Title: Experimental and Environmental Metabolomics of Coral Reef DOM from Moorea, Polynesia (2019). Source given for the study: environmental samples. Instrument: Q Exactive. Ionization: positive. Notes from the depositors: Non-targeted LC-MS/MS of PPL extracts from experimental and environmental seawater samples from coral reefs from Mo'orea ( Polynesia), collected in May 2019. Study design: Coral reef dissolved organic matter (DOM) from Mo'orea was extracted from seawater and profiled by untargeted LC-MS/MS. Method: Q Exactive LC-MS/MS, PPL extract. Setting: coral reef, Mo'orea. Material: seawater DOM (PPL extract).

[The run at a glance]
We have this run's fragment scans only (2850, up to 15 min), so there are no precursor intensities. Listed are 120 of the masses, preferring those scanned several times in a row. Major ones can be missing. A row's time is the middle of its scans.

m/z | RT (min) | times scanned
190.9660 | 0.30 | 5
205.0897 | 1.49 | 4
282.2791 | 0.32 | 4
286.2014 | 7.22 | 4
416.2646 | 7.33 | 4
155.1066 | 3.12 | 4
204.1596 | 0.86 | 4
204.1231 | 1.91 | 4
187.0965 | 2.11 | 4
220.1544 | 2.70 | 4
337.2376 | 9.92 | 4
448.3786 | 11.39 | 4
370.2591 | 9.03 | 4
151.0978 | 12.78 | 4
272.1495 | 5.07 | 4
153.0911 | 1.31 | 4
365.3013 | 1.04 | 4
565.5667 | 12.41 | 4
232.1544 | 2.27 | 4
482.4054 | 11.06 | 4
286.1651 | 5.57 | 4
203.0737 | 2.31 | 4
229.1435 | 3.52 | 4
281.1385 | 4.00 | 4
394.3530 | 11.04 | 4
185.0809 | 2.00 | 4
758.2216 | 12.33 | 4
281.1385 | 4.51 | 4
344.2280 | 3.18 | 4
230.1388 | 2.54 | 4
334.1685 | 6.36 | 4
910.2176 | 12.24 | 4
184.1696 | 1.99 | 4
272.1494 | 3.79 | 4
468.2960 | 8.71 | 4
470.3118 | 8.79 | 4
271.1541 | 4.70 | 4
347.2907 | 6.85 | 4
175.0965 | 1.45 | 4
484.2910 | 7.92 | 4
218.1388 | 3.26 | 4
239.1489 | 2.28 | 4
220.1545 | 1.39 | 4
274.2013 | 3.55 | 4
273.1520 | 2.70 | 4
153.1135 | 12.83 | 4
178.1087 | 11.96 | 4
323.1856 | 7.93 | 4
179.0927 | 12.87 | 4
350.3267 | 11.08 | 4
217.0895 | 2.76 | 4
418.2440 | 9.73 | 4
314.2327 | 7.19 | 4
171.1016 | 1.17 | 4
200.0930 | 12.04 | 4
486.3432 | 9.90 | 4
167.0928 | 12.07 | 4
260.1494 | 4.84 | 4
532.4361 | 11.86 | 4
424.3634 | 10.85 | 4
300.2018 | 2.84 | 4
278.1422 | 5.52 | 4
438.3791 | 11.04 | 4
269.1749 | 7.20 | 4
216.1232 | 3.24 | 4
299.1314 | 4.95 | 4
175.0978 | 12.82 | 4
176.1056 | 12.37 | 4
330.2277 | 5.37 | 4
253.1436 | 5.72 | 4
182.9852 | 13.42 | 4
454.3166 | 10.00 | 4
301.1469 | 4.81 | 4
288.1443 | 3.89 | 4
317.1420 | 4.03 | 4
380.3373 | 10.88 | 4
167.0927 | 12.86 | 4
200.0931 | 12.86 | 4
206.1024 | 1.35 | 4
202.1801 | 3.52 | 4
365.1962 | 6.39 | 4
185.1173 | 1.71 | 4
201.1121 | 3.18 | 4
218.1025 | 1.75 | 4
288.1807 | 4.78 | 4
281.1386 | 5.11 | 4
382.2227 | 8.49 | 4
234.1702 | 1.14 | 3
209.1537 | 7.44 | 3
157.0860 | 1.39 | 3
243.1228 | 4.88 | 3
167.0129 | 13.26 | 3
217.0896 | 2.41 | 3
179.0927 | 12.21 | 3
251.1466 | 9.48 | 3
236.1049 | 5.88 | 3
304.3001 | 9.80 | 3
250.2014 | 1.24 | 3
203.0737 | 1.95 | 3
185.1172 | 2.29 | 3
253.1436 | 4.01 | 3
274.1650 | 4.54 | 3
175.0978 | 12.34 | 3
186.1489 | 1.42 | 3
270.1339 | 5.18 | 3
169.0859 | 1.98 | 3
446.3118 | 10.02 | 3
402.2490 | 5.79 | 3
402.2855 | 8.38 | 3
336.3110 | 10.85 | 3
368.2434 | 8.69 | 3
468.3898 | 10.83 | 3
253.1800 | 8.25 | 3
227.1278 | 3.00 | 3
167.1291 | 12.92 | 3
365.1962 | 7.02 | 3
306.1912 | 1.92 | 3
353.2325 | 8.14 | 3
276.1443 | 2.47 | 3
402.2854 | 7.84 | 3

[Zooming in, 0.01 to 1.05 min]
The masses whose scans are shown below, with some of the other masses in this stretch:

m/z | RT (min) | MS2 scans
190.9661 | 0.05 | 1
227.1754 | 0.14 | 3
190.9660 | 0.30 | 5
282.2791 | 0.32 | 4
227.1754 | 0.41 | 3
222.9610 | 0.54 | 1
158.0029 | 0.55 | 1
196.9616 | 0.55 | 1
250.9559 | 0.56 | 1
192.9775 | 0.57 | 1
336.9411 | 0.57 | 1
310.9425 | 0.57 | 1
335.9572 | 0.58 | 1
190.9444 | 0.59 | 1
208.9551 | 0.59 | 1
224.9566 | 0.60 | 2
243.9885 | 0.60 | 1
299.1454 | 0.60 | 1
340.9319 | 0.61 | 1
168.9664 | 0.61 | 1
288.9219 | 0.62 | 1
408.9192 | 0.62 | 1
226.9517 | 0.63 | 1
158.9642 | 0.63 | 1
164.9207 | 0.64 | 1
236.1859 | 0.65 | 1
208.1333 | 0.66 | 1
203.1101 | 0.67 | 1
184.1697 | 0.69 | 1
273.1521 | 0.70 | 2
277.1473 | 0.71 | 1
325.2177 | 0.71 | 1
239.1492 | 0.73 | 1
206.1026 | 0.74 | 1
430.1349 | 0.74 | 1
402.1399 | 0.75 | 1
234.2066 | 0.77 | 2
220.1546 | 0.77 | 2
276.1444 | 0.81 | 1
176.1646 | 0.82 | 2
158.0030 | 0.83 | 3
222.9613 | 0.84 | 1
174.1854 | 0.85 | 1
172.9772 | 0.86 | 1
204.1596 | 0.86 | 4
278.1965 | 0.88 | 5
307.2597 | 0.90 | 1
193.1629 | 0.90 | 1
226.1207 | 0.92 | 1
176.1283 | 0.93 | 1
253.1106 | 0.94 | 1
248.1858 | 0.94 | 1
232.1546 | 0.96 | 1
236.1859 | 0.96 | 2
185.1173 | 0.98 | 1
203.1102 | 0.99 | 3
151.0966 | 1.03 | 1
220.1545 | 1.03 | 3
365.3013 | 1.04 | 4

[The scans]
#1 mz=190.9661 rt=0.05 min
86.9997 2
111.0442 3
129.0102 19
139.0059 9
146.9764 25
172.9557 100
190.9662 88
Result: C7H5Cl2O2+; most likely C7H4Cl2O2 as [M+H]+. No structure assigned. Likely class: Benzene and substituted derivatives.
Peaks: m/z 146.9764 C6H5Cl2+ loss of CO2 | m/z 172.9557 C7H3Cl2O+ loss of H2O | m/z 190.9662 C7H5Cl2O2+ (precursor)
Chance of each structure for C7H4Cl2O2 [M+H]+: 2,4-Dichlorobenzoic acid, O=C(O)c1ccc(Cl)cc1Cl (0.30) | 2,6-dichlorobenzoic acid, O=C(O)c1c(Cl)cccc1Cl (0.10) | 2,5-dichlorobenzoic acid, O=C(O)c1cc(Cl)ccc1Cl (0.09) | 3,4-dichlorobenzoic acid, O=C(O)c1ccc(Cl)c(Cl)c1 (0.05) | 2,3-dichlorobenzoic acid, O=C(O)c1cccc(Cl)c1Cl (0.05) | other (0.41)

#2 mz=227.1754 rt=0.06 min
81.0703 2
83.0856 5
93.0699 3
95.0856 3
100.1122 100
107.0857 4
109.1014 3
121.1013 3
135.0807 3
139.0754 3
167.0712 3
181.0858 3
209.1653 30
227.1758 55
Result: Composition C12H23N2O2+; not identified further.
Peaks: m/z 83.0856 C6H11+ | m/z 100.1122 C6H14N+ | m/z 107.0857 C8H11+ | m/z 209.1653 C12H21N2O+ loss of H2O | m/z 227.1758 C12H23N2O2+ (precursor)

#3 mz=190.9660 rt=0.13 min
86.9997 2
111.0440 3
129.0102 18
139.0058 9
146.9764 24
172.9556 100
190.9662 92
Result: C7H5Cl2O2+; most likely C7H4Cl2O2 as [M+H]+. No structure assigned. Likely class: Benzene and substituted derivatives.
Peaks: m/z 146.9764 C6H5Cl2+ loss of CO2 | m/z 172.9556 C7H3Cl2O+ loss of H2O | m/z 190.9662 C7H5Cl2O2+ (precursor)
Chance of each structure for C7H4Cl2O2 [M+H]+: 2,4-Dichlorobenzoic acid, O=C(O)c1ccc(Cl)cc1Cl (0.30) | 2,6-dichlorobenzoic acid, O=C(O)c1c(Cl)cccc1Cl (0.10) | 2,5-dichlorobenzoic acid, O=C(O)c1cc(Cl)ccc1Cl (0.09) | 3,4-dichlorobenzoic acid, O=C(O)c1ccc(Cl)c(Cl)c1 (0.05) | 2,3-dichlorobenzoic acid, O=C(O)c1cccc(Cl)c1Cl (0.05) | other (0.41)

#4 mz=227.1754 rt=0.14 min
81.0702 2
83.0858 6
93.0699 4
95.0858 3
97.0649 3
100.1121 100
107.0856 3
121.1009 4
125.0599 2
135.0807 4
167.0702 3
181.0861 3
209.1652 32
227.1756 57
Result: Composition C12H23N2O2+; not identified further.
Peaks: m/z 83.0858 C6H11+ | m/z 100.1121 C6H14N+ | m/z 209.1652 C12H21N2O+ loss of H2O | m/z 227.1756 C12H23N2O2+ (precursor)

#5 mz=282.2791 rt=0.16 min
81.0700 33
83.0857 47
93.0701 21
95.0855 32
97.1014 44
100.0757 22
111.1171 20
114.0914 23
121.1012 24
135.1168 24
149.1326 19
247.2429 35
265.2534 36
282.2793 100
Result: Level 3: C18H35NO | [M+H]+ | FA 18:1 amide or isomer. Belongs to fatty acid amide.
Peaks: m/z 81.0700 C6H9+ | m/z 83.0857 C6H11+ | m/z 93.0701 C7H9+ | m/z 95.0855 C7H11+ | m/z 97.1014 C7H13+ | m/z 100.0757 C5H10NO+ | m/z 111.1171 C8H15+ | m/z 114.0914 C6H12NO+ | m/z 135.1168 C10H15+ | m/z 149.1326 C11H17+ | m/z 247.2429 C18H31+ loss of H2O + NH3 | m/z 265.2534 C18H33O+ loss of NH3 | m/z 282.2793 C18H36NO+ (precursor)

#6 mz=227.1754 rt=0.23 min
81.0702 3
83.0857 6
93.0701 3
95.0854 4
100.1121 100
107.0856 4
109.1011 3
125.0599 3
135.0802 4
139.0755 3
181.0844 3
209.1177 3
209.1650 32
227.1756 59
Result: Composition C12H23N2O2+; not identified further.
Peaks: m/z 83.0857 C6H11+ | m/z 95.0854 C7H11+ | m/z 100.1121 C6H14N+ | m/z 209.1650 C12H21N2O+ loss of H2O | m/z 227.1756 C12H23N2O2+ (precursor)

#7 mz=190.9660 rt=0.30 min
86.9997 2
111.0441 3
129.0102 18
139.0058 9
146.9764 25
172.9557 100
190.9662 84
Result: C7H5Cl2O2+; most likely C7H4Cl2O2 as [M+H]+. No structure assigned. Likely class: Benzene and substituted derivatives.
Peaks: m/z 146.9764 C6H5Cl2+ loss of CO2 | m/z 172.9557 C7H3Cl2O+ loss of H2O | m/z 190.9662 C7H5Cl2O2+ (precursor)
Chance of each structure for C7H4Cl2O2 [M+H]+: 2,4-Dichlorobenzoic acid, O=C(O)c1ccc(Cl)cc1Cl (0.30) | 2,6-dichlorobenzoic acid, O=C(O)c1c(Cl)cccc1Cl (0.10) | 2,5-dichlorobenzoic acid, O=C(O)c1cc(Cl)ccc1Cl (0.09) | 3,4-dichlorobenzoic acid, O=C(O)c1ccc(Cl)c(Cl)c1 (0.05) | 2,3-dichlorobenzoic acid, O=C(O)c1cccc(Cl)c1Cl (0.05) | other (0.41)

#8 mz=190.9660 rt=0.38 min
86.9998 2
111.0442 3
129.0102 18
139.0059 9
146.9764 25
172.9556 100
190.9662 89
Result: C7H5Cl2O2+; most likely C7H4Cl2O2 as [M+H]+. No structure assigned. Likely class: Benzene and substituted derivatives.
Peaks: m/z 146.9764 C6H5Cl2+ loss of CO2 | m/z 172.9556 C7H3Cl2O+ loss of H2O | m/z 190.9662 C7H5Cl2O2+ (precursor)
Chance of each structure for C7H4Cl2O2 [M+H]+: 2,4-Dichlorobenzoic acid, O=C(O)c1ccc(Cl)cc1Cl (0.30) | 2,6-dichlorobenzoic acid, O=C(O)c1c(Cl)cccc1Cl (0.10) | 2,5-dichlorobenzoic acid, O=C(O)c1cc(Cl)ccc1Cl (0.09) | 3,4-dichlorobenzoic acid, O=C(O)c1ccc(Cl)c(Cl)c1 (0.05) | 2,3-dichlorobenzoic acid, O=C(O)c1cccc(Cl)c1Cl (0.05) | other (0.41)

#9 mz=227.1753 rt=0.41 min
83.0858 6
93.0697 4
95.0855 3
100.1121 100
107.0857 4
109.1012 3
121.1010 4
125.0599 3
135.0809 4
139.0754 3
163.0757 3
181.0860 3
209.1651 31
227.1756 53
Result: Composition C12H23N2O2+; not identified further.
Peaks: m/z 83.0858 C6H11+ | m/z 100.1121 C6H14N+ | m/z 107.0857 C8H11+ | m/z 209.1651 C12H21N2O+ loss of H2O | m/z 227.1756 C12H23N2O2+ (precursor)

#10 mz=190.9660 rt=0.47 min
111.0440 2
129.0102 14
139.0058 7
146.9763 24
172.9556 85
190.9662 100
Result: C7H5Cl2O2+; most likely C7H4Cl2O2 as [M+H]+. No structure assigned.
Peaks: m/z 146.9763 C6H5Cl2+ loss of CO2 | m/z 172.9556 C7H3Cl2O+ loss of H2O | m/z 190.9662 C7H5Cl2O2+ (precursor)
Chance of each structure for C7H4Cl2O2 [M+H]+: 2,4-Dichlorobenzoic acid, O=C(O)c1ccc(Cl)cc1Cl (0.30) | 2,6-dichlorobenzoic acid, O=C(O)c1c(Cl)cccc1Cl (0.10) | 2,5-dichlorobenzoic acid, O=C(O)c1cc(Cl)ccc1Cl (0.09) | 3,4-dichlorobenzoic acid, O=C(O)c1ccc(Cl)c(Cl)c1 (0.05) | 2,3-dichlorobenzoic acid, O=C(O)c1cccc(Cl)c1Cl (0.05) | other (0.41)

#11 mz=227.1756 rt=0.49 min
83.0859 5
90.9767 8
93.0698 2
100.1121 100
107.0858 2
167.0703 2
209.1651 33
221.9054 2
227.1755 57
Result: Composition C12H23N2O2+; not identified further.
Peaks: m/z 83.0859 C6H11+ | m/z 100.1121 C6H14N+ | m/z 209.1651 C12H21N2O+ loss of H2O | m/z 227.1755 C12H23N2O2+ (precursor)

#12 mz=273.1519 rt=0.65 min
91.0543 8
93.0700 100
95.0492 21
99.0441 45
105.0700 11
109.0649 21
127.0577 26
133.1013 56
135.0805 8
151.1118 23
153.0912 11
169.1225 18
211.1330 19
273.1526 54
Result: Tentative composition C14H25O3S+.
Peaks: m/z 91.0543 C7H7+ | m/z 93.0700 C7H9+ | m/z 95.0492 C6H7O+ | m/z 99.0441 C5H7O2+ | m/z 105.0700 C8H9+ | m/z 109.0649 C7H9O+ | m/z 127.0577 C7H11S+ | m/z 151.1118 C10H15O+ | m/z 153.0912 C9H13O2+ | m/z 169.1225 C10H17O2+ | m/z 211.1330 C12H19O3+ loss of C2H6S | m/z 273.1526 C14H25O3S+ (precursor)

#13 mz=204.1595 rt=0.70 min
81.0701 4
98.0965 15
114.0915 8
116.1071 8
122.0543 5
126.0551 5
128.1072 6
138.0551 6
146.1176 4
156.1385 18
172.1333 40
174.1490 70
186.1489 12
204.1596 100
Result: Composition C10H22NO3+; not identified further.
Peaks: m/z 81.0701 C6H9+ | m/z 98.0965 C6H12N+ | m/z 114.0915 C6H12NO+ loss of C4H10O2 | m/z 116.1071 C6H14NO+ loss of C4H8O2 | m/z 128.1072 C7H14NO+ loss of C3H8O2 | m/z 146.1176 C7H16NO2+ loss of C3H6O | m/z 156.1385 C9H18NO+ loss of CH4O2 | m/z 172.1333 C9H18NO2+ loss of CH4O | m/z 174.1490 C9H20NO2+ loss of CH2O | m/z 186.1489 C10H20NO2+ loss of H2O | m/z 204.1596 C10H22NO3+ (precursor)

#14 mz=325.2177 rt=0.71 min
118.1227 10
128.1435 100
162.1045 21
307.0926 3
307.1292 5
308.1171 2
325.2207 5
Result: By mass alone: 118.1227 C6H16NO+. No confident formula. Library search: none.

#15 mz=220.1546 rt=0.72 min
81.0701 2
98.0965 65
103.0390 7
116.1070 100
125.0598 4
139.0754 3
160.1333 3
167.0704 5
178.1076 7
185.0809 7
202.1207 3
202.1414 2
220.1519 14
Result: Composition C10H22NO4+; not identified further.
Peaks: m/z 98.0965 C6H12N+ | m/z 103.0390 C4H7O3+ | m/z 116.1070 C6H14NO+ | m/z 125.0598 C7H9O2+ | m/z 178.1076 C7H16NO4+ loss of C3H6

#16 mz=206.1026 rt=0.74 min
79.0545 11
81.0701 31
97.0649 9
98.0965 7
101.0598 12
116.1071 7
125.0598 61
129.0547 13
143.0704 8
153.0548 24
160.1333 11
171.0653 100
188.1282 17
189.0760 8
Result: C8H16NO5+; most likely C8H12O5 as [M+NH4]+. No structure assigned.
Peaks: m/z 79.0545 C6H7+ | m/z 81.0701 C6H9+ | m/z 97.0649 C6H9O+ | m/z 101.0598 C5H9O2+ | m/z 125.0598 C7H9O2+ | m/z 129.0547 C6H9O3+ loss of C2H7NO2 | m/z 143.0704 C7H11O3+ loss of CH5NO2 | m/z 153.0548 C8H9O3+ loss of 2 H2O + NH3 | m/z 171.0653 C8H11O4+ loss of H2O + NH3 | m/z 189.0760 C8H13O5+ loss of NH3

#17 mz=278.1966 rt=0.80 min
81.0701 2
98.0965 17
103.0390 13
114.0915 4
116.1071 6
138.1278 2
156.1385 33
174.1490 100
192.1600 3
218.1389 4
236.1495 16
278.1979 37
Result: Composition C13H28NO5+; not identified further. Likely class: Carboxylic acids and derivatives.
Peaks: m/z 98.0965 C6H12N+ | m/z 103.0390 C4H7O3+ | m/z 114.0915 C6H12NO+ | m/z 116.1071 C6H14NO+ | m/z 156.1385 C9H18NO+ | m/z 174.1490 C9H20NO2+ | m/z 236.1495 C10H22NO5+ loss of C3H6 | m/z 278.1979 C13H28NO5+ (precursor)

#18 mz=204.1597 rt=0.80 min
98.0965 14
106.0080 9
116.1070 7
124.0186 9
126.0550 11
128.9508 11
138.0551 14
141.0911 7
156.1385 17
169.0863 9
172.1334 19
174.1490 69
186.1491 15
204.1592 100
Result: Composition C10H22NO3+; not identified further.
Peaks: m/z 98.0965 C6H12N+ | m/z 116.1070 C6H14NO+ loss of C4H8O2 | m/z 141.0911 C8H13O2+ | m/z 156.1385 C9H18NO+ loss of CH4O2 | m/z 172.1334 C9H18NO2+ loss of CH4O | m/z 174.1490 C9H20NO2+ loss of CH2O | m/z 186.1491 C10H20NO2+ loss of H2O | m/z 204.1592 C10H22NO3+ (precursor)

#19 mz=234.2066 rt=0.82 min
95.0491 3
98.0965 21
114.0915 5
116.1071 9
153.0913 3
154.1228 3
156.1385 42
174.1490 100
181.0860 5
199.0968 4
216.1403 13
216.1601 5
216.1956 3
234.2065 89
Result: C12H28NO3+; most likely C12H27NO3 as [M+H]+. No structure assigned. Likely class: Organooxygen compounds.
Peaks: m/z 98.0965 C6H12N+ | m/z 114.0915 C6H12NO+ | m/z 116.1071 C6H14NO+ | m/z 156.1385 C9H18NO+ | m/z 174.1490 C9H20NO2+ loss of C3H8O | m/z 234.2065 C12H28NO3+ (precursor)

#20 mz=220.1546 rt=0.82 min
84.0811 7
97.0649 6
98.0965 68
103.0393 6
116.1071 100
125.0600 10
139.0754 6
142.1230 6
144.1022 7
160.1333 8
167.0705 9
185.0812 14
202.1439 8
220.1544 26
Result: Tentative composition C10H22NO4+.
Peaks: m/z 84.0811 C5H10N+ | m/z 97.0649 C6H9O+ | m/z 98.0965 C6H12N+ | m/z 103.0393 C4H7O3+ | m/z 116.1071 C6H14NO+ | m/z 125.0600 C7H9O2+ | m/z 139.0754 C8H11O2+ | m/z 142.1230 C8H16NO+ loss of C2H6O3 | m/z 144.1022 C7H14NO2+ loss of C3H8O2 | m/z 160.1333 C8H18NO2+ loss of C2H4O2 | m/z 202.1439 C10H20NO3+ loss of H2O | m/z 220.1544 C10H22NO4+ (precursor)

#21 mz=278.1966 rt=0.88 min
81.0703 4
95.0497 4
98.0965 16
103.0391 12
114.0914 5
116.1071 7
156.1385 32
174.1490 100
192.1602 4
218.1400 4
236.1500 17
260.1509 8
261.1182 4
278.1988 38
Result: Composition C13H28NO5+; not identified further. Likely class: Carboxylic acids and derivatives.
Peaks: m/z 95.0497 C6H7O+ | m/z 98.0965 C6H12N+ | m/z 103.0391 C4H7O3+ | m/z 114.0914 C6H12NO+ | m/z 116.1071 C6H14NO+ | m/z 156.1385 C9H18NO+ | m/z 174.1490 C9H20NO2+ | m/z 192.1602 C9H22NO3+ loss of C4H6O2 | m/z 236.1500 C10H22NO5+ loss of C3H6 | m/z 278.1988 C13H28NO5+ (precursor)

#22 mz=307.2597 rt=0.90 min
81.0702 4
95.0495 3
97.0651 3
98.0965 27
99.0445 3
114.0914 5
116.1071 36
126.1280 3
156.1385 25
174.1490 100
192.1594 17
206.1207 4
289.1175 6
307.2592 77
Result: C15H35N2O4+; most likely C15H34N2O4 as [M+H]+. No structure assigned.
Peaks: m/z 98.0965 C6H12N+ | m/z 114.0914 C6H12NO+ | m/z 116.1071 C6H14NO+ | m/z 156.1385 C9H18NO+ | m/z 174.1490 C9H20NO2+ | m/z 192.1594 C9H22NO3+ | m/z 307.2592 C15H35N2O4+ (precursor)
Chance of each structure for C15H34N2O4 [M+H]+: CC(O)CN(CC(C)O)CC(C)N(CC(C)O)CC(C)O (0.48) | other (0.52)

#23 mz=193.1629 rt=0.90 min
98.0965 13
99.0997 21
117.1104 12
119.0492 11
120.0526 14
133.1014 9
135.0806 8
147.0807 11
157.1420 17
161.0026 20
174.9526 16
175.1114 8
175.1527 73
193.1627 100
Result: Composition C9H22NO3+; not identified further. What was isolated is the M+1 isotope of that ion.

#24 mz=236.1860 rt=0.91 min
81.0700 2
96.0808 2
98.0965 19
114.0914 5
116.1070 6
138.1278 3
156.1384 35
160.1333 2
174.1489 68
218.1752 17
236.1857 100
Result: C11H26NO4+; most likely C11H25NO4 as [M+H]+. No structure assigned.
Peaks: m/z 98.0965 C6H12N+ | m/z 114.0914 C6H12NO+ | m/z 116.1070 C6H14NO+ | m/z 138.1278 C9H16N+ | m/z 156.1384 C9H18NO+ | m/z 174.1489 C9H20NO2+ loss of C2H6O2 | m/z 218.1752 C11H24NO3+ loss of H2O | m/z 236.1857 C11H26NO4+ (precursor)
Chance of each structure for C11H25NO4 [M+H]+: CC(O)CN(CC(C)O)CC(C)OCCO (0.38) | other (0.62)

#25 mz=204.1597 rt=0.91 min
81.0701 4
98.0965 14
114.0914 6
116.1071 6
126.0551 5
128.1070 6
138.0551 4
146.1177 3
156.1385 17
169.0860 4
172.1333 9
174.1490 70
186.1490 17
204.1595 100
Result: Composition C10H22NO3+; not identified further.
Peaks: m/z 81.0701 C6H9+ | m/z 98.0965 C6H12N+ | m/z 114.0914 C6H12NO+ loss of C4H10O2 | m/z 116.1071 C6H14NO+ loss of C4H8O2 | m/z 128.1070 C7H14NO+ loss of C3H8O2 | m/z 146.1177 C7H16NO2+ loss of C3H6O | m/z 156.1385 C9H18NO+ loss of CH4O2 | m/z 172.1333 C9H18NO2+ loss of CH4O | m/z 174.1490 C9H20NO2+ loss of CH2O | m/z 186.1490 C10H20NO2+ loss of H2O | m/z 204.1595 C10H22NO3+ (precursor)

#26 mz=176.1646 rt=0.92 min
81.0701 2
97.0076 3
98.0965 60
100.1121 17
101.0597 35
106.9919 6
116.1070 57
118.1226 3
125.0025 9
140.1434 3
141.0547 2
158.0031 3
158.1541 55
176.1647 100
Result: C9H22NO2+; most likely C9H21NO2 as [M+H]+. No structure assigned. Likely class: Organonitrogen compounds.
Peaks: m/z 98.0965 C6H12N+ | m/z 100.1121 C6H14N+ loss of C3H8O2 | m/z 116.1070 C6H14NO+ loss of C3H8O | m/z 118.1226 C6H16NO+ loss of C3H6O | m/z 140.1434 C9H18N+ loss of 2 H2O | m/z 158.1541 C9H20NO+ loss of H2O | m/z 176.1647 C9H22NO2+ (precursor)
Chance of each structure for C9H21NO2 [M+H]+: 1-[2-hydroxypropyl(propyl)amino]propan-2-ol, CCCN(CC(C)O)CC(C)O (0.13) | other (0.87)

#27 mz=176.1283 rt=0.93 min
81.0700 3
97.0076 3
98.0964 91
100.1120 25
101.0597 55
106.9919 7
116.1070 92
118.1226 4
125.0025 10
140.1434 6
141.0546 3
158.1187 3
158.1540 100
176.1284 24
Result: C8H18NO3+; most likely C8H17NO3 as [M+H]+. No structure assigned.
Peaks: m/z 98.0964 C6H12N+ loss of C2H6O3 | m/z 100.1120 C6H14N+ loss of C2H4O3 | m/z 101.0597 C5H9O2+ loss of C3H9NO | m/z 116.1070 C6H14NO+ loss of C2H4O2 | m/z 118.1226 C6H16NO+ loss of C2H2O2 | m/z 176.1284 C8H18NO3+ (precursor)

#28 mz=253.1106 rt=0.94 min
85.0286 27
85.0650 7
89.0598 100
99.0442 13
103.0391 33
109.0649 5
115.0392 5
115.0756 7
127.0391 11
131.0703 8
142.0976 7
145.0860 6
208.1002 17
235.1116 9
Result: By mass alone: 142.0976 C6H12N3O+, 131.0703 C6H11O3+, 115.0756 C6H11O2+, 103.0391 C4H7O3+, 89.0598 C4H9O2+, 85.0650 C5H9O+. Often a marker: 89.0598 (polyethylene glycol unit); isomers are possible. Tentative formulas, best first: C10H21O5S+, score 0.15. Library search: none.

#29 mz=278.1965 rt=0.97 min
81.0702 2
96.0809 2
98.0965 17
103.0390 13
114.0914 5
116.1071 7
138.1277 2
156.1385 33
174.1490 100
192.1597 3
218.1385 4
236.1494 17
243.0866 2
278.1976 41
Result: Composition C13H28NO5+; not identified further. Likely class: Carboxylic acids and derivatives.
Peaks: m/z 98.0965 C6H12N+ | m/z 103.0390 C4H7O3+ | m/z 114.0914 C6H12NO+ | m/z 116.1071 C6H14NO+ | m/z 156.1385 C9H18NO+ | m/z 174.1490 C9H20NO2+ | m/z 236.1494 C10H22NO5+ loss of C3H6 | m/z 278.1976 C13H28NO5+ (precursor)

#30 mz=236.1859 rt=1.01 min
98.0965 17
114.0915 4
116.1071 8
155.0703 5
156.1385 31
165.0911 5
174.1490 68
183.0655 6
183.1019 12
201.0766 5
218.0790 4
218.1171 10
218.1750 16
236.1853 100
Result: C11H26NO4+; most likely C11H25NO4 as [M+H]+. No structure assigned.
Peaks: m/z 98.0965 C6H12N+ | m/z 114.0915 C6H12NO+ | m/z 116.1071 C6H14NO+ | m/z 156.1385 C9H18NO+ | m/z 174.1490 C9H20NO2+ loss of C2H6O2 | m/z 218.1750 C11H24NO3+ loss of H2O | m/z 236.1853 C11H26NO4+ (precursor)
Chance of each structure for C11H25NO4 [M+H]+: CC(O)CN(CC(C)O)CC(C)OCCO (0.27) | other (0.73)

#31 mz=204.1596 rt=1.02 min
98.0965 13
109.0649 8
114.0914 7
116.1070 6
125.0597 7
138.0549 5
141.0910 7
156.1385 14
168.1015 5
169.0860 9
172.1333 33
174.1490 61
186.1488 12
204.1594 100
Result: Composition C10H22NO3+; not identified further.
Peaks: m/z 98.0965 C6H12N+ | m/z 109.0649 C7H9O+ | m/z 114.0914 C6H12NO+ loss of C4H10O2 | m/z 116.1070 C6H14NO+ loss of C4H8O2 | m/z 141.0910 C8H13O2+ | m/z 156.1385 C9H18NO+ loss of CH4O2 | m/z 172.1333 C9H18NO2+ loss of CH4O | m/z 174.1490 C9H20NO2+ loss of CH2O | m/z 186.1488 C10H20NO2+ loss of H2O | m/z 204.1594 C10H22NO3+ (precursor)

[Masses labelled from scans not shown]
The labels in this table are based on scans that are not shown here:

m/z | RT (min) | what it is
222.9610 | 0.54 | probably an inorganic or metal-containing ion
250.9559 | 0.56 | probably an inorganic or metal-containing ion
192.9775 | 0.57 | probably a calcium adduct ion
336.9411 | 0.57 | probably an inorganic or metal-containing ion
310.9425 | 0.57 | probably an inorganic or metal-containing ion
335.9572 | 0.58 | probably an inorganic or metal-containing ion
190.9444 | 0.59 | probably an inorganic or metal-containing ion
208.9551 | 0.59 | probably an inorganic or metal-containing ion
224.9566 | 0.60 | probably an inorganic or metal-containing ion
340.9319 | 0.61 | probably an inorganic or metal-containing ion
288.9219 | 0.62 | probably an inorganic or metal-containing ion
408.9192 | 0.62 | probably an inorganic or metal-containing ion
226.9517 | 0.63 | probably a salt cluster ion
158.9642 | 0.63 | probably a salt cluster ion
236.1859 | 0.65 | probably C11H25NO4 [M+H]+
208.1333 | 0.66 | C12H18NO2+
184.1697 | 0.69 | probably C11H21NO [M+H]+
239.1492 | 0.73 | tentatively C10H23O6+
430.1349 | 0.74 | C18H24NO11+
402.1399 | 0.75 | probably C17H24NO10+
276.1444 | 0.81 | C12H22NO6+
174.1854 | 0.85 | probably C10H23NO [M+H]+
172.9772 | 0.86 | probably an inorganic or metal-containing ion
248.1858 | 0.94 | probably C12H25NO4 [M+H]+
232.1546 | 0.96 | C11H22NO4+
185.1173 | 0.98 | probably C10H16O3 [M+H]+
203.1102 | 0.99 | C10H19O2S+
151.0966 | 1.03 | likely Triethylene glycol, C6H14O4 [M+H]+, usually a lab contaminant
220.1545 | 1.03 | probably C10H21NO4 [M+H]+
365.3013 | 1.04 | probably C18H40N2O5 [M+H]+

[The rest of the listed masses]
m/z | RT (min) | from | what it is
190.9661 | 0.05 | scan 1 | probably C7H4Cl2O2 [M+H]+
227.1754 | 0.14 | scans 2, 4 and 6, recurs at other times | C12H23N2O2+ (perhaps background, or a peak's tail)
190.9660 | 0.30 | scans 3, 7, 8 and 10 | probably C7H4Cl2O2 [M+H]+
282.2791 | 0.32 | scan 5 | tentatively FA 18:1 amide or an isomer, C18H35NO [M+H]+, usually a lab contaminant
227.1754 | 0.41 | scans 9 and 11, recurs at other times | C12H23N2O2+ (perhaps background, or a peak's tail)
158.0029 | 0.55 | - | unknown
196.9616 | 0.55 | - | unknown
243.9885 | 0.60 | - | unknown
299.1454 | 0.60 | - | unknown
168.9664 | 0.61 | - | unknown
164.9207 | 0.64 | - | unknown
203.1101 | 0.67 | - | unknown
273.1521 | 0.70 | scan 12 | tentatively C14H25O3S+
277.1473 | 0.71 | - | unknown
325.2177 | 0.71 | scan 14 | unknown
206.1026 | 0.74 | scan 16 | probably C8H12O5 [M+NH4]+
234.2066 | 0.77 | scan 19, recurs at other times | probably C12H27NO3 [M+H]+ (perhaps background, or a peak's tail)
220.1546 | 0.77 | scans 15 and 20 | C10H22NO4+
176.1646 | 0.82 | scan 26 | probably C9H21NO2 [M+H]+
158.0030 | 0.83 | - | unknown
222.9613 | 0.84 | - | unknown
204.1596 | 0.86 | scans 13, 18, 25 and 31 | C10H22NO3+
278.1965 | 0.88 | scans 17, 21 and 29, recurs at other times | C13H28NO5+ (perhaps background, or a peak's tail)
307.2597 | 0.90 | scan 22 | probably C15H34N2O4 [M+H]+
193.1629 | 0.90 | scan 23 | perhaps an isotope peak of C9H22NO3+
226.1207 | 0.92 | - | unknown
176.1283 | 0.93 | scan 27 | probably C8H17NO3 [M+H]+
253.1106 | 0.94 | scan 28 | unknown
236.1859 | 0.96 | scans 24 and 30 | probably C11H25NO4 [M+H]+